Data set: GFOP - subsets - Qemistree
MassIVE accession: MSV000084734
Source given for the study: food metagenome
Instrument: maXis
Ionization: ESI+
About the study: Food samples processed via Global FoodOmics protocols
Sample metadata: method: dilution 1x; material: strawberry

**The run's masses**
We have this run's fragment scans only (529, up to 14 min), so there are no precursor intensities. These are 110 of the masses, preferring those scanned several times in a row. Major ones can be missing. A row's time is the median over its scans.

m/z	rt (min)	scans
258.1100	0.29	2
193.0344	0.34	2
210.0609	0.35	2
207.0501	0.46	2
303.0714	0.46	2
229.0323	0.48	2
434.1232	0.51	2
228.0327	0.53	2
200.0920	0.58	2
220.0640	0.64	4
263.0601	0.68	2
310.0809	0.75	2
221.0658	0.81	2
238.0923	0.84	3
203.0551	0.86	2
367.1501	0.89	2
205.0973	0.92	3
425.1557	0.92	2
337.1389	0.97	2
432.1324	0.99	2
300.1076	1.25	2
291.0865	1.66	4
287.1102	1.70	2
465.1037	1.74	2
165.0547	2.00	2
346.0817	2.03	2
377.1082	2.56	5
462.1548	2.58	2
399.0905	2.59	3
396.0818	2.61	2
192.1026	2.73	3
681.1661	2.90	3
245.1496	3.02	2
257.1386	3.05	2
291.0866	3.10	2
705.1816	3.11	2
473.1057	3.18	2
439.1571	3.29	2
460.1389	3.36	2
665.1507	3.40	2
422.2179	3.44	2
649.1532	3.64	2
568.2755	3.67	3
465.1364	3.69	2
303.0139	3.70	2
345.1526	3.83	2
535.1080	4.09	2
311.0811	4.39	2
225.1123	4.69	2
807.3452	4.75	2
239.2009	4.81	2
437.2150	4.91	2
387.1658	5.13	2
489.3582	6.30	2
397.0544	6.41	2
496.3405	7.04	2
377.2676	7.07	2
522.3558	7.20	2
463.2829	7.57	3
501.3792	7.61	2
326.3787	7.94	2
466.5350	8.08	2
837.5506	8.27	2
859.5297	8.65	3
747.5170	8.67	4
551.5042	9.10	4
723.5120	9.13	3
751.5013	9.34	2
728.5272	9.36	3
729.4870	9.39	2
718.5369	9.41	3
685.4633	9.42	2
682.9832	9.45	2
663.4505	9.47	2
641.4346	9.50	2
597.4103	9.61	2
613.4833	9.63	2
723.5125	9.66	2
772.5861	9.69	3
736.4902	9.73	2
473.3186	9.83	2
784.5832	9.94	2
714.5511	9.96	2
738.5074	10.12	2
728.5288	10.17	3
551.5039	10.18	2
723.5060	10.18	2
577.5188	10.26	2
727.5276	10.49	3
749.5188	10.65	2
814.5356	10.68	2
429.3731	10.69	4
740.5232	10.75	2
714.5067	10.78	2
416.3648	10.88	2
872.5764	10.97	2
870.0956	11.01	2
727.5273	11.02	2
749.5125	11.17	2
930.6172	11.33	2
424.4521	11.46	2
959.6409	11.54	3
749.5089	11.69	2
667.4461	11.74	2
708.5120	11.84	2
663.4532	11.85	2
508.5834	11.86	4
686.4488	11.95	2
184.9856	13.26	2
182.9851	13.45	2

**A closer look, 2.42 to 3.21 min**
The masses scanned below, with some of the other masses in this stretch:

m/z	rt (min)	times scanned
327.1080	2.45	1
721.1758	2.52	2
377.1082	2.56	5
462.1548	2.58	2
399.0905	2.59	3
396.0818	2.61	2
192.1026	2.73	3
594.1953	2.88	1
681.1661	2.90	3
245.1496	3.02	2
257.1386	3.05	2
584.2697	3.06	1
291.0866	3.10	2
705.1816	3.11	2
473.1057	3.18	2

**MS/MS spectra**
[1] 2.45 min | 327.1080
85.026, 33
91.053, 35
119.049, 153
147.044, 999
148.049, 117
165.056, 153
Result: Likely Coumaroyl Hexoside, O=C(C=Cc1ccc(O)cc1)OC1OC(CO)C(O)C(O)C1O or a close isomer (C15H18O8, [M+H]+). Class: Cinnamic acids and derivatives.
Assigned peaks: m/z 147.044 C9H7O2+; m/z 119.049 C8H7O+
Candidates for C15H18O8 [M+H]+, with the chance of each: 0.22 Coumaroyl Hexoside, O=C(C=Cc1ccc(O)cc1)OC1OC(CO)C(O)C(O)C1O; 0.07 O=C(O)C=Cc1ccc(OC2OC(CO)C(O)C(O)C2O)cc1; 0.04 O=C(C=Cc1ccccc1O)OC1OC(CO)C(O)C(O)C1O; 0.03 O=C(C=Cc1ccc(O)cc1)OCC1OC(O)C(O)C(O)C1O; 0.03 O=c1ccc2c(o1)CC(OC1OC(CO)C(O)C(O)C1O)C=C2; 0.61 none of these

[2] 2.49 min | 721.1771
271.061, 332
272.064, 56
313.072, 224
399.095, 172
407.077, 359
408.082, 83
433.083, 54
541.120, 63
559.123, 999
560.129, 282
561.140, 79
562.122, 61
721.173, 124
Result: Tentatively Catechin(4alpha->8)pelargonidin 3-O-beta-glucopyranoside, OCC1OC(Oc2cc3c(O)cc(O)c(C4c5c(O)cc(O)cc5OC(c5ccc(O)c(O)c5)C4O)c3[o+]c2-c2ccc(O)cc2)C(O)C(O)C1O or a related isomer (C36H33O16, [M]+).
Assigned peaks: m/z 721.173 C36H33O16+ precursor; m/z 561.140 C30H25O11+; m/z 559.123 C30H23O11+; m/z 541.120 C23H25O15+; m/z 433.083 C13H21O16+; m/z 407.077 C22H15O8+; m/z 313.072 C17H13O6+; m/z 271.061 C15H11O5+
Candidates for C36H33O16 [M]+, with the chance of each: 0.33 Catechin(4alpha->8)pelargonidin 3-O-beta-glucopyranoside, OCC1OC(Oc2cc3c(O)cc(O)c(C4c5c(O)cc(O)cc5OC(c5ccc(O)c(O)c5)C4O)c3[o+]c2-c2ccc(O)cc2)C(O)C(O)C1O; 0.09 OCC1OC(Oc2c(-c3ccc(O)cc3)[o+]c3cc(O)cc(O)c3c2-c2c(O)cc(O)c3c2OC(c2ccc(O)c(O)c2)C(O)C3)C(O)C(O)C1O; 0.09 OCC1OC(Oc2cc3c(O)cc(O)c(C4c5c(O)cc(O)cc5OC(c5ccc(O)cc5)C4O)c3[o+]c2-c2ccc(O)c(O)c2)C(O)C(O)C1O; 0.49 none of these

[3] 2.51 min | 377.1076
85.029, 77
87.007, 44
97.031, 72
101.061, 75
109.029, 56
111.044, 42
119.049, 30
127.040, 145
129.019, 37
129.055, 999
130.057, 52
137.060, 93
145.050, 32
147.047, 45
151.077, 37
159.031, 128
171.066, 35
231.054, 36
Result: Tentatively Furaneol 4-(6-malonylglucoside), CC1=C(OC2OC(COC(=O)CC(=O)O)C(O)C(O)C2O)C(=O)C(C)O1 or a related isomer (C15H20O11, [M+H]+).
Assigned peaks: m/z 137.060 C8H9O2+; m/z 129.055 C6H9O3+; m/z 111.044 C6H7O2+; m/z 109.029 C6H5O2+; m/z 101.061 C5H9O2+; m/z 87.007 C3H3O3+; m/z 85.029 C4H5O2+

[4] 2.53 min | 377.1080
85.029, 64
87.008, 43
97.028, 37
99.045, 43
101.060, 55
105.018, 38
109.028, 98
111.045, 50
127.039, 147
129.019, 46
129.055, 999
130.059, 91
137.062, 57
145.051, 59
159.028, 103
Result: Tentatively Furaneol 4-(6-malonylglucoside), CC1=C(OC2OC(COC(=O)CC(=O)O)C(O)C(O)C2O)C(=O)C(C)O1 or a related isomer (C15H20O11, [M+H]+).
Assigned peaks: m/z 159.028 C6H7O5+; m/z 129.055 C6H9O3+; m/z 129.019 C5H5O4+; m/z 127.039 C6H7O3+; m/z 109.028 C6H5O2+; m/z 101.060 C5H9O2+; m/z 99.045 C5H7O2+; m/z 87.008 C3H3O3+

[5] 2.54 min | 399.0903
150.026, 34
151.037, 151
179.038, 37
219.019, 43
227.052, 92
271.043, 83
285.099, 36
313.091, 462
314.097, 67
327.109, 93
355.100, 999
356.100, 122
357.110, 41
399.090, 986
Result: Elutes with scan 3, and together they fit one molecule, C15H20O11, as [M+H]+ there and [M+Na]+ here. Tentatively Furaneol 4-(6-malonylglucoside), CC1=C(OC2OC(COC(=O)CC(=O)O)C(O)C(O)C2O)C(=O)C(C)O1 or a related isomer (C15H20O11, [M+Na]+).
Assigned peaks: m/z 399.090 C15H20NaO11+ precursor; m/z 355.100 C14H20NaO9+; m/z 271.043 C9H12NaO8+; m/z 227.052 C8H12NaO6+; m/z 151.037 C6H8NaO3+

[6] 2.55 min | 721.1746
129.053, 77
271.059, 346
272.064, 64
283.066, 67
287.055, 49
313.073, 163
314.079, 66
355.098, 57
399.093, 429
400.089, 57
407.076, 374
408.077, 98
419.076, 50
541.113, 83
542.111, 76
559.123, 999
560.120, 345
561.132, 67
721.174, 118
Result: Tentatively Catechin(4alpha->8)pelargonidin 3-O-beta-glucopyranoside, OCC1OC(Oc2cc3c(O)cc(O)c(C4c5c(O)cc(O)cc5OC(c5ccc(O)c(O)c5)C4O)c3[o+]c2-c2ccc(O)cc2)C(O)C(O)C1O or a related isomer (C36H33O16, [M]+).
Assigned peaks: m/z 721.174 C36H33O16+ precursor; m/z 559.123 C30H23O11+; m/z 541.113 C30H21O10+; m/z 419.076 C23H15O8+; m/z 407.076 C22H15O8+; m/z 399.093 C17H19O11+; m/z 355.098 C23H15O4+; m/z 287.055 C15H11O6+; m/z 283.066 C9H15O10+
Candidates for C36H33O16 [M]+, with the chance of each: 0.33 Catechin(4alpha->8)pelargonidin 3-O-beta-glucopyranoside, OCC1OC(Oc2cc3c(O)cc(O)c(C4c5c(O)cc(O)cc5OC(c5ccc(O)c(O)c5)C4O)c3[o+]c2-c2ccc(O)cc2)C(O)C(O)C1O; 0.09 OCC1OC(Oc2c(-c3ccc(O)cc3)[o+]c3cc(O)cc(O)c3c2-c2c(O)cc(O)c3c2OC(c2ccc(O)c(O)c2)C(O)C3)C(O)C(O)C1O; 0.09 OCC1OC(Oc2cc3c(O)cc(O)c(C4c5c(O)cc(O)cc5OC(c5ccc(O)cc5)C4O)c3[o+]c2-c2ccc(O)c(O)c2)C(O)C(O)C1O; 0.49 none of these

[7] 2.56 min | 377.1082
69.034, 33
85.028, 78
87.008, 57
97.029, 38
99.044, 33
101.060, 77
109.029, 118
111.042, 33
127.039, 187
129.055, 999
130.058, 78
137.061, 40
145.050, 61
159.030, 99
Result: Tentatively Furaneol 4-(6-malonylglucoside), CC1=C(OC2OC(COC(=O)CC(=O)O)C(O)C(O)C2O)C(=O)C(C)O1 or a related isomer (C15H20O11, [M+H]+).
Assigned peaks: m/z 159.030 C6H7O5+; m/z 145.050 C6H9O4+; m/z 137.061 C8H9O2+; m/z 129.055 C6H9O3+; m/z 127.039 C6H7O3+; m/z 109.029 C6H5O2+; m/z 101.060 C5H9O2+; m/z 87.008 C3H3O3+; m/z 85.028 C4H5O2+

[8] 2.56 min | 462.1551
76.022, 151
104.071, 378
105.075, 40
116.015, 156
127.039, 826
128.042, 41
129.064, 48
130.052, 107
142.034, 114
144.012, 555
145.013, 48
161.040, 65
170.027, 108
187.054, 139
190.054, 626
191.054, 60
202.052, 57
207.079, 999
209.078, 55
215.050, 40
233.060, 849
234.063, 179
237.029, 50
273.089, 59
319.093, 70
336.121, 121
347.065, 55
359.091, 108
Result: By mass alone: 127.039 C6H7O3+, 104.071 C4H10NO2+.

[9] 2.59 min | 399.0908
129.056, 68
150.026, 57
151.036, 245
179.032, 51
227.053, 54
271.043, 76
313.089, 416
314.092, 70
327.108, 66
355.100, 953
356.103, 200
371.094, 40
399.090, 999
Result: Elutes with scan 3, and together they fit one molecule, C15H20O11, as [M+H]+ there and [M+Na]+ here. Tentatively Furaneol 4-(6-malonylglucoside), CC1=C(OC2OC(COC(=O)CC(=O)O)C(O)C(O)C2O)C(=O)C(C)O1 or a related isomer (C15H20O11, [M+Na]+).
Assigned peaks: m/z 399.090 C15H20NaO11+ precursor; m/z 371.094 C14H20NaO10+; m/z 355.100 C14H20NaO9+; m/z 313.089 C12H18NaO8+; m/z 271.043 C9H12NaO8+; m/z 227.053 C8H12NaO6+; m/z 179.032 C7H8NaO4+; m/z 151.036 C6H8NaO3+; m/z 129.056 C6H9O3+

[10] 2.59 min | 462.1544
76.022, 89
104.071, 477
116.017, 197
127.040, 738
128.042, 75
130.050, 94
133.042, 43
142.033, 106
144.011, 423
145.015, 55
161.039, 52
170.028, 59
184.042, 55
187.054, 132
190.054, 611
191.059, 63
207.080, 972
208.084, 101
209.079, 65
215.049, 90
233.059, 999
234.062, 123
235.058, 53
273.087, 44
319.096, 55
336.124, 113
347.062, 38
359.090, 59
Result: By mass alone: 130.050 C5H8NO3+, 127.040 C6H7O3+, 104.071 C4H10NO2+.

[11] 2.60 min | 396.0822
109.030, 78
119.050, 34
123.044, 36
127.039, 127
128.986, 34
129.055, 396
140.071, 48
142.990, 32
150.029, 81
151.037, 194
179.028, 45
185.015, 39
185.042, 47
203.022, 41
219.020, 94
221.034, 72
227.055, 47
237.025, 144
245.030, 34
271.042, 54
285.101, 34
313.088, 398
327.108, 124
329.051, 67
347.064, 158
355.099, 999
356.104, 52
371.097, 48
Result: By mass alone: 129.055 C6H9O3+, 127.039 C6H7O3+.

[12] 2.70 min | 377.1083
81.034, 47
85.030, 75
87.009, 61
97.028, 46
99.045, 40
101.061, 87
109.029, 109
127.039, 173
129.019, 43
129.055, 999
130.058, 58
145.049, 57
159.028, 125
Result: Tentatively Furaneol 4-(6-malonylglucoside), CC1=C(OC2OC(COC(=O)CC(=O)O)C(O)C(O)C2O)C(=O)C(C)O1 or a related isomer (C15H20O11, [M+H]+).
Assigned peaks: m/z 159.028 C6H7O5+; m/z 145.049 C6H9O4+; m/z 129.055 C6H9O3+; m/z 127.039 C6H7O3+; m/z 109.029 C6H5O2+; m/z 101.061 C5H9O2+; m/z 97.028 C5H5O2+; m/z 81.034 C5H5O+

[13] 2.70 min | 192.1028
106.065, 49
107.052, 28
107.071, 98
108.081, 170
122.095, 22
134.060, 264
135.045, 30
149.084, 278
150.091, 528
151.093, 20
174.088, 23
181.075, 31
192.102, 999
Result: Composition C11H14NO2+; not identified further.
Assigned peaks: m/z 192.102 C11H14NO2+ precursor; m/z 150.091 C9H12NO+; m/z 149.084 C9H11NO+•; m/z 134.060 C8H8NO+; m/z 108.081 C7H10N+; m/z 106.065 C7H8N+

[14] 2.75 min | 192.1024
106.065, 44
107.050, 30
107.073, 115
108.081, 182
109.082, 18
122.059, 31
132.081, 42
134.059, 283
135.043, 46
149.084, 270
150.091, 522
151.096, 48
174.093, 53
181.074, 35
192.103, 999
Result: Composition C11H14NO2+; not identified further.
Assigned peaks: m/z 192.103 C11H14NO2+ precursor; m/z 150.091 C9H12NO+; m/z 149.084 C9H11NO+•; m/z 135.043 C8H7O2+; m/z 134.059 C8H8NO+; m/z 132.081 C9H10N+; m/z 122.059 C7H8NO+; m/z 108.081 C7H10N+; m/z 107.073 C7H9N+•; m/z 107.050 C7H7O+; m/z 106.065 C7H8N+

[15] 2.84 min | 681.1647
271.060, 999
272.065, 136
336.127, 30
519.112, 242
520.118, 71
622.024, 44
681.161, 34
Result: Tentatively Pelargonidin 3-(6''-malonylglucoside)-5-glucoside, O=C(O)CC(=O)OCC1OC(Oc2cc3c(OC4OC(CO)C(O)C(O)C4O)cc(O)cc3[o+]c2-c2ccc(O)cc2)C(O)C(O)C1O or a related isomer (C30H33O18, [M]+).
Assigned peaks: m/z 681.161 C30H33O18+ precursor; m/z 519.112 C24H23O13+; m/z 271.060 C15H11O5+

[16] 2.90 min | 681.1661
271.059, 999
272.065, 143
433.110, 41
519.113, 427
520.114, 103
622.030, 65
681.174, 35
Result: Tentatively Pelargonidin 3-(6''-malonylglucoside)-5-glucoside, O=C(O)CC(=O)OCC1OC(Oc2cc3c(OC4OC(CO)C(O)C(O)C4O)cc(O)cc3[o+]c2-c2ccc(O)cc2)C(O)C(O)C1O or a related isomer (C30H33O18, [M]+).
Assigned peaks: m/z 681.174 C30H33O18+ precursor; m/z 519.113 C24H23O13+; m/z 271.059 C15H11O5+

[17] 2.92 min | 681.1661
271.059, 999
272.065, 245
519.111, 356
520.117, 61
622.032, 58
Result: Tentatively Pelargonidin 3-(6''-malonylglucoside)-5-glucoside, O=C(O)CC(=O)OCC1OC(Oc2cc3c(OC4OC(CO)C(O)C(O)C4O)cc(O)cc3[o+]c2-c2ccc(O)cc2)C(O)C(O)C1O or a related isomer (C30H33O18, [M]+).
Assigned peaks: m/z 271.059 C15H11O5+

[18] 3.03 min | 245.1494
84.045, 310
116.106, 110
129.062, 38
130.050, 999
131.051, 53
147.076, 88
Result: Level 2: C11H20N2O4 | [M+H]+ | CCCCCC(=O)NC(CCC(N)=O)C(=O)O Stereochemistry is not determined.
Assigned peaks: m/z 147.076 C5H11N2O3+ (*NC(CCC(N)=O)C(=O)O); m/z 130.050 C5H8NO3+ (*C(CCC(N)=O)C(=O)O); m/z 116.106 C6H14NO+ (*NC(=O)CCCCC); m/z 84.045 C4H6NO+

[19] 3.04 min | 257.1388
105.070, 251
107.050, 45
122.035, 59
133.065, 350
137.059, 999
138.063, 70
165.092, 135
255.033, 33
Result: C13H21O5+; most likely C13H20O5 as [M+H]+. No structure assigned.
Assigned peaks: m/z 165.092 C10H13O2+; m/z 137.059 C8H9O2+; m/z 133.065 C9H9O+; m/z 107.050 C7H7O+; m/z 105.070 C8H9+
Candidates for C13H20O5 [M+H]+, with the chance of each: 0.50 2-[4-(3-Hydroxypropyl)-2-methoxyphenoxy]-1,3-propanediol, COc1cc(CCCO)ccc1OC(CO)CO; 0.50 none of these

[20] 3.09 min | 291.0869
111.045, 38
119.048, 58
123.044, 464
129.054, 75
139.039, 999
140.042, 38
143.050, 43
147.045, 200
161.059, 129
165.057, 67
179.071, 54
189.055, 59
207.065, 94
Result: Neutral formula C15H14O6 ([M+H]+); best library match epicatechin, SMILES Oc1cc(O)c2c(c1)OC(c1ccc(O)c(O)c1)C(O)C2. The isomer 3`,4,4`,5,7-Pentahydroxyflavan (Oc1cc(O)c2c(c1)OC(c1ccc(O)c(O)c1)CC2O) fits about as well.
Assigned peaks: m/z 207.065 C11H11O4+; m/z 189.055 C11H9O3+; m/z 179.071 C10H11O3+; m/z 161.059 C10H9O2+; m/z 147.045 C9H7O2+; m/z 143.050 C10H7O+; m/z 139.039 C7H7O3+; m/z 123.044 C7H7O2+; m/z 111.045 C6H7O2+

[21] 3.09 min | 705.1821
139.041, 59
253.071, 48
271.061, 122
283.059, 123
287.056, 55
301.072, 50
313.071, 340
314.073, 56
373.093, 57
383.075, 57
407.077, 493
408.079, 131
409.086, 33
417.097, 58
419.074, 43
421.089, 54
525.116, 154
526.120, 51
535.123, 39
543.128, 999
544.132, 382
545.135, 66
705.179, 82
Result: Composition C36H33O15+; not identified further.
Assigned peaks: m/z 705.179 C36H33O15+ precursor; m/z 543.128 C30H23O10+; m/z 525.116 C30H21O9+; m/z 417.097 C24H17O7+; m/z 407.077 C22H15O8+; m/z 383.075 C20H15O8+; m/z 373.093 C19H17O8+; m/z 313.071 C17H13O6+; m/z 301.072 C16H13O6+; m/z 287.056 C15H11O6+; m/z 283.059 C16H11O5+; m/z 271.061 C15H11O5+; m/z 253.071 C12H13O6+

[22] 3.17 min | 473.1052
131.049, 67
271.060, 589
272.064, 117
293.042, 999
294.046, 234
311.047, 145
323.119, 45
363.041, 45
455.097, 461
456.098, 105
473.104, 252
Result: C21H22NaO11+; most likely C21H22O11 as [M+Na]+. No structure assigned.
Assigned peaks: m/z 473.104 C21H22NaO11+ precursor; m/z 293.042 C15H10NaO5+; m/z 271.060 C15H11O5+; m/z 131.049 C9H7O+

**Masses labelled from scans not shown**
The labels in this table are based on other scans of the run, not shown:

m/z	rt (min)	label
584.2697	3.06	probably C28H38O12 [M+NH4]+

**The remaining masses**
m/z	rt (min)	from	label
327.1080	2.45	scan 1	likely Coumaroyl Hexoside or an isomer, C15H18O8 [M+H]+
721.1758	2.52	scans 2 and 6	tentatively Catechin(4alpha->8)pelargonidin 3-O-beta-glucopyranoside or an isomer, C36H33O16 [M]+
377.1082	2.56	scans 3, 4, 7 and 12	tentatively Furaneol 4-(6-malonylglucoside) or an isomer, C15H20O11 [M+H]+
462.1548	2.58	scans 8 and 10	not assigned
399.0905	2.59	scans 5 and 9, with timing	probably [M+Na]+ of the molecule that gives 377.1082 (tentatively Furaneol 4-(6-malonylglucoside) or an isomer)
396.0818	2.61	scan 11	not assigned
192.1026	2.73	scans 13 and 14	C11H14NO2+
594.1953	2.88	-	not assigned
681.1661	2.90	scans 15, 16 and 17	tentatively Pelargonidin 3-(6''-malonylglucoside)-5-glucoside or an isomer, C30H33O18 [M]+
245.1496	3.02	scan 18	putatively CCCCCC(=O)NC(CCC(N)=O)C(=O)O, C11H20N2O4 [M+H]+
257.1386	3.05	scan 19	probably C13H20O5 [M+H]+
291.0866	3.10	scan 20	putatively epicatechin or an isomer, C15H14O6 [M+H]+
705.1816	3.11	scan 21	C36H33O15+
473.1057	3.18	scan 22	probably C21H22O11 [M+Na]+

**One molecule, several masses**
- At 2.56 min, 2 masses probably come from one molecule, tentatively Furaneol 4-(6-malonylglucoside) or an isomer (C15H20O11): 377.1082 [M+H]+ and 399.0905 [M+Na]+.